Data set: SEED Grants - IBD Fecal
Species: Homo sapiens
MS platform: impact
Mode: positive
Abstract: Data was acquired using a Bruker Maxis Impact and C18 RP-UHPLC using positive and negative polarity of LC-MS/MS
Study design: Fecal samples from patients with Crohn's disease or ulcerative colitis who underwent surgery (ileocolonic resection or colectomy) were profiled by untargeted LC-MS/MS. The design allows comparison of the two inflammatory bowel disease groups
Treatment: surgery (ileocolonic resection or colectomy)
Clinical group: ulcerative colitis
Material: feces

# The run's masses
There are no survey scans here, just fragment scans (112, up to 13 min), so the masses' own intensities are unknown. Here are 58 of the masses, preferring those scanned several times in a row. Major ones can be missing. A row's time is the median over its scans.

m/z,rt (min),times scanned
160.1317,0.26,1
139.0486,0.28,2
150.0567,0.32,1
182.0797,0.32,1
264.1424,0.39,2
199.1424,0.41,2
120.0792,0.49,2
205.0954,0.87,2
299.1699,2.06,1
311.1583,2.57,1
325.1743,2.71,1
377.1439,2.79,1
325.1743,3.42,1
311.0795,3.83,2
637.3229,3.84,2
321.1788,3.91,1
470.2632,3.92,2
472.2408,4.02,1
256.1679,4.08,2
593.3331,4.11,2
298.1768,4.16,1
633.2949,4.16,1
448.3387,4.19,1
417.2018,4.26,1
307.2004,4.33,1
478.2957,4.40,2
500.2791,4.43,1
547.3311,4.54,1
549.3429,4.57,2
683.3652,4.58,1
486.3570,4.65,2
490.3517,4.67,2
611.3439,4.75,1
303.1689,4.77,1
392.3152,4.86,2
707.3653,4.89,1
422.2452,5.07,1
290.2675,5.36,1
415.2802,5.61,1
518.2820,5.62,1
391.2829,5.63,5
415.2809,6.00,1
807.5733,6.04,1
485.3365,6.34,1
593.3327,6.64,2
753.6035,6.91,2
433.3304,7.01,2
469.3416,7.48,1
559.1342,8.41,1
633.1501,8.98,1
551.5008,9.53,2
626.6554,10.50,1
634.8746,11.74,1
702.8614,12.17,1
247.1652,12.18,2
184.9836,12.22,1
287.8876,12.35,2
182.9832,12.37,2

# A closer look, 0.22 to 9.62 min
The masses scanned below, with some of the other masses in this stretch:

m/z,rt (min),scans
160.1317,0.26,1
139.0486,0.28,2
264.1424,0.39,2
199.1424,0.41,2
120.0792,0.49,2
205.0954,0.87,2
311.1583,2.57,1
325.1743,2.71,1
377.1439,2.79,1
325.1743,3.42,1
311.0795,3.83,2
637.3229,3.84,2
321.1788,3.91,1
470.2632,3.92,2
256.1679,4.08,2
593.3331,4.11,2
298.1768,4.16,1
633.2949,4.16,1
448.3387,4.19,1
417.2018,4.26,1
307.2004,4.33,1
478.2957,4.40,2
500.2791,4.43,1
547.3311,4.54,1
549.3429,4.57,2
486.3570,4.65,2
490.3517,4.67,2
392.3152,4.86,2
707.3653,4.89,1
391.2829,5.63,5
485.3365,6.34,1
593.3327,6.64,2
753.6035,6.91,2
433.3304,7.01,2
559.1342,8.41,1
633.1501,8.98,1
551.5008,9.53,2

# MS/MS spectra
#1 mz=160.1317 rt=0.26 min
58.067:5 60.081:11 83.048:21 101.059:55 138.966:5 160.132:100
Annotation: Ion formula C8H18NO2+; adduct and structure open. Confidence 1.00.
Peaks: 60.081 C3H10N+; 83.048 C5H7O+; 101.059 C5H9O2+ loss of C3H9N; 160.132 C8H18NO2+ (precursor)

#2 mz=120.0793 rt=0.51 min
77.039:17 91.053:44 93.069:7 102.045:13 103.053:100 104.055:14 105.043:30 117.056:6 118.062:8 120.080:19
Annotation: Ion formula C8H10N+; adduct and structure open. Confidence 1.00.
Peaks: 77.039 C6H5+ loss of C2H5N; 91.053 C7H7+ loss of CH3N; 93.069 C7H9+ loss of HCN; 103.053 C8H7+ loss of NH3; 120.080 C8H10N+ (precursor)

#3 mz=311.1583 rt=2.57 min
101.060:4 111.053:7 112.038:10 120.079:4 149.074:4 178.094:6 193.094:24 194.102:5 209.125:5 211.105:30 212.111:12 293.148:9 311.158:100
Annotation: Ion C15H23N2O5+, likely [M+H]+ of C15H22N2O5; structure open. A better scan would help confirm this. Confidence 0.76.
Peaks: 101.060 C5H9O2+; 111.053 C5H7N2O+; 112.038 C5H6NO2+; 120.079 C8H10N+; 193.094 C10H13N2O2+; 209.125 C11H17N2O2+; 211.105 C10H15N2O3+; 293.148 C15H21N2O4+ loss of H2O; 311.158 C15H23N2O5+ (precursor)

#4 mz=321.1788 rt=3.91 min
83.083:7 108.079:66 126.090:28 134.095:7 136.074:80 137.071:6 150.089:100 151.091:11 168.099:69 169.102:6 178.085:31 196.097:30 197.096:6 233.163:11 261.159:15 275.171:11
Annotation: Ion C17H25N2O4+, likely [M+H]+ of C17H24N2O4; structure open. Confidence 0.90.
Peaks: 83.083 C6H11+; 108.079 C7H10N+; 126.090 C7H12NO+; 134.095 C9H12N+; 136.074 C8H10NO+; 137.071 C7H9N2O+; 150.089 C9H12NO+; 168.099 C9H14NO2+; 178.085 C10H12NO2+; 196.097 C10H14NO3+; 197.096 C14H13O+; 233.163 C14H21N2O+ loss of C3H4O3; 261.159 C15H21N2O2+ loss of C2H4O2; 275.171 C16H23N2O2+ loss of CH2O2

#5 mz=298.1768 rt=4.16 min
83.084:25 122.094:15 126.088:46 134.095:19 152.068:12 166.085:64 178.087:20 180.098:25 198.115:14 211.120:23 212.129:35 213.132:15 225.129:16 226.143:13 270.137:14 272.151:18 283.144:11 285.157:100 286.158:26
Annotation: Small ions: 134.095 C9H12N+, 83.084 C6H11+.

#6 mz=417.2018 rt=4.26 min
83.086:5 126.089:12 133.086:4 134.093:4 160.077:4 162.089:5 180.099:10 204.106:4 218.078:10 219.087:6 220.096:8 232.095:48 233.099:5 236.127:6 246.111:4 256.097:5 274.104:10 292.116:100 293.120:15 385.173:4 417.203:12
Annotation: Ranked ion formulas (unconfirmed): C22H29N2O6+, score 0.29.

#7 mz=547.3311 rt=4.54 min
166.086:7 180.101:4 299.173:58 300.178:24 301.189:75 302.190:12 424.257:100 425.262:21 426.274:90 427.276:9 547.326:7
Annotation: Ion C32H43N4O4+, likely [M+H]+ of C32H42N4O4; structure open. Confidence 0.73. Likely class: Tetrapyrroles and derivatives.
Peaks: 166.086 C9H12NO2+; 299.173 C18H23N2O2+; 547.326 C32H43N4O4+ (precursor)

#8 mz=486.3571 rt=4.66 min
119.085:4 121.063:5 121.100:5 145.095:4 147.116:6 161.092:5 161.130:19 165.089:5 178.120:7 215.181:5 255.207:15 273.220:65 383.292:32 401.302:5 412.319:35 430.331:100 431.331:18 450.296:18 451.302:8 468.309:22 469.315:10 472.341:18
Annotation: Ion formula probably C30H48NO4+. Confidence 0.89. Likely class: Steroids and steroid derivatives.
Peaks: 119.085 C9H11+; 121.063 C8H9O+; 121.100 C9H13+; 147.116 C11H15+; 161.130 C12H17+; 165.089 C10H13O2+; 178.120 C11H16NO+; 255.207 C19H27+; 273.220 C19H29O+; 383.292 C26H39O2+; 401.302 C26H41O3+ loss of C4H7NO; 412.319 C27H42NO2+ loss of C3H6O2; 430.331 C27H44NO3+ loss of C3H4O; 472.341 C29H46NO4+ loss of CH2
Structure candidates for C30H47NO4 [M+H]+, most likely first: 11% CC(=O)OC1CCC2(C)C(CCC3C2CCC2(C)C3CC3OC4(CCC(C)CN4C=O)C(C)C32)C1; 4% CCC(=O)OC1CCC2(C)C(CCC3C2CCC2(C)C3CC3OC4(NCC(C)CC4=O)C(C)C32)C1 (in silico); 85% not listed

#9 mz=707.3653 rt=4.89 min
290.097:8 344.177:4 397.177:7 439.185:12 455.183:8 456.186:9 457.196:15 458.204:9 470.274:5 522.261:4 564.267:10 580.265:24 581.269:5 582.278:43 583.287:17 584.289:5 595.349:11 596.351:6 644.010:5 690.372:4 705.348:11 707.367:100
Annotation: Ranked ion formulas (unconfirmed): C43H51N2O7+, score 0.12.

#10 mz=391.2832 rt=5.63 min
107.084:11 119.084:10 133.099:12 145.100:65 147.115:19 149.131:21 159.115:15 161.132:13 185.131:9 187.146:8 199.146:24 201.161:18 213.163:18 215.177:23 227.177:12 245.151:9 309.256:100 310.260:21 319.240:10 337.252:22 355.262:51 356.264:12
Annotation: C24H38O4, seen as [M+H]+. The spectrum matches 12-Ketolithocholic acid, CC12CCC(O)CC1CCC1C2CC(=O)C2(C)C(C(C)CCC(=O)O)CCC12 (MSI level 2). Class: Lipids and lipid-like molecules > Steroids and steroid derivatives.
Peaks: 107.084 C8H11+; 119.084 C9H11+; 133.099 C10H13+; 145.100 C11H13+; 147.115 C11H15+; 149.131 C11H17+; 159.115 C12H15+; 161.132 C12H17+; 185.131 C14H17+; 187.146 C14H19+; 199.146 C15H19+; 201.161 C15H21+; 213.163 C16H21+; 215.177 C16H23+; 227.177 C17H23+; 245.151 C16H21O2+; 309.256 C23H33+; 319.240 C24H31+; 337.252 C24H33O+ loss of 3 H2O; 355.262 C24H35O2+ loss of 2 H2O

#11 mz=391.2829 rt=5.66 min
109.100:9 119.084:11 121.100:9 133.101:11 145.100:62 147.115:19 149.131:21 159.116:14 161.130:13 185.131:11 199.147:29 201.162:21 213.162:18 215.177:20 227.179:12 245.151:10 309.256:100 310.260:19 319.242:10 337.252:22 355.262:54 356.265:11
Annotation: [M+H]+ of 12-Ketolithocholic acid (C24H38O4); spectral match. CC(CCC(=O)O)C1CCC2C3CCC4CC(O)CCC4(C)C3CC(=O)C12C. Compound class: Lipids and lipid-like molecules / Steroids and steroid derivatives.
Peaks: 109.100 C8H13+; 119.084 C9H11+; 121.100 C9H13+; 133.101 C10H13+; 145.100 C11H13+; 147.115 C11H15+; 149.131 C11H17+; 159.116 C12H15+; 161.130 C12H17+; 185.131 C14H17+; 199.147 C15H19+; 201.162 C15H21+; 213.162 C16H21+; 215.177 C16H23+; 227.179 C17H23+; 245.151 C16H21O2+; 309.256 C23H33+; 319.242 C24H31+; 337.252 C24H33O+ loss of 3 H2O; 355.262 C24H35O2+ loss of 2 H2O

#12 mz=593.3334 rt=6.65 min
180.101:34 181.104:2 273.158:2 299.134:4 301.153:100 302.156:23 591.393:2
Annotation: Ion formula C33H45N4O6+; adduct and structure open. Confidence 1.00. Likely class: Tetrapyrroles and derivatives.
Peaks: 180.101 C10H14NO2+

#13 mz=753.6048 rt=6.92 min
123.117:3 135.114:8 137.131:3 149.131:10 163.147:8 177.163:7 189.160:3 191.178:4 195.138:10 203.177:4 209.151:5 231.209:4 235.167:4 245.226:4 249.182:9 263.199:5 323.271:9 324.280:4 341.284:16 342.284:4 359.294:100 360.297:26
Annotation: Ion formula C48H81O6+; adduct and structure open. Confidence 1.00. Likely class: Steroids and steroid derivatives.
Peaks: 149.131 C11H17+; 163.147 C12H19+; 177.163 C13H21+; 191.178 C14H23+; 209.151 C13H21O2+; 231.209 C17H27+; 235.167 C15H23O2+; 249.182 C16H25O2+; 263.199 C17H27O2+; 323.271 C24H35+; 359.294 C24H39O2+

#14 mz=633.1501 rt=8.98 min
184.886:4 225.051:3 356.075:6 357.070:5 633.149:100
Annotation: Reads as siloxane background ion. A better scan would help confirm this. Confidence 0.93.

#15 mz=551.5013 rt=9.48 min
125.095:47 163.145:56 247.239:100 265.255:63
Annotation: Ion formula C35H67O4+; adduct and structure open. Confidence 0.96. Likely class: Fatty Acyls.
Peaks: 125.095 C8H13O+; 163.145 C12H19+; 247.239 C18H31+

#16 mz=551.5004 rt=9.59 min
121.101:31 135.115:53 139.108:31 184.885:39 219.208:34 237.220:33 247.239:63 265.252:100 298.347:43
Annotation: Ion formula probably C35H67O4+. Confidence 0.72.
Peaks: 121.101 C9H13+; 135.115 C10H15+; 219.208 C16H27+; 237.220 C16H29O+; 247.239 C18H31+; 265.252 C18H33O+

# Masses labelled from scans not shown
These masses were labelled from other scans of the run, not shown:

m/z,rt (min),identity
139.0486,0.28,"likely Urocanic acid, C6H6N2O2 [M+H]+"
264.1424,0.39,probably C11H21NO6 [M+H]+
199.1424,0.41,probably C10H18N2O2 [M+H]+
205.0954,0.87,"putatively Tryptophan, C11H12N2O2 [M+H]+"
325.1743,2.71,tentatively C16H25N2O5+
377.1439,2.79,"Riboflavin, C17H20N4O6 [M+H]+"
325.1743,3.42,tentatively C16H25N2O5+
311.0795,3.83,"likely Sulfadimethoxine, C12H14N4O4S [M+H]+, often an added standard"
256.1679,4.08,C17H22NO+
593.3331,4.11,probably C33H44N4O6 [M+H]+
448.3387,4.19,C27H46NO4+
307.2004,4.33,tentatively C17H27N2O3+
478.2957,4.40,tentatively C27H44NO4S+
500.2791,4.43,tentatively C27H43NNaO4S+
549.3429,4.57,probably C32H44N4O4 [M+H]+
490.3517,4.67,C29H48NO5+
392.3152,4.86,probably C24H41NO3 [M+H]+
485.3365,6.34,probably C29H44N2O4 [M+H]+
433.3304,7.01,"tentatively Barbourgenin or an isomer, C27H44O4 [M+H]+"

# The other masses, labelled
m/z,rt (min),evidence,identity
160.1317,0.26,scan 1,C8H18NO2+
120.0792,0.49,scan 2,C8H10N+
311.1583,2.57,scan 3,probably C15H22N2O5 [M+H]+
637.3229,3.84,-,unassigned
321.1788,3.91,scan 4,probably C17H24N2O4 [M+H]+
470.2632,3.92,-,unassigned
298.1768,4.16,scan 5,unassigned
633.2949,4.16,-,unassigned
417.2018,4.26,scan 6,unassigned
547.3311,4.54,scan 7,probably C32H42N4O4 [M+H]+
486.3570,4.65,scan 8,tentatively C30H48NO4+
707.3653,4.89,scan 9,unassigned
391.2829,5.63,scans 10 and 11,"putatively 12-Ketolithocholic acid, C24H38O4 [M+H]+"
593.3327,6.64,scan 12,C33H45N4O6+
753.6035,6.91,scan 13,C48H81O6+
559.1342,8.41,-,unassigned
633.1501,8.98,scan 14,probably a siloxane background ion
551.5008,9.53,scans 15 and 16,C35H67O4+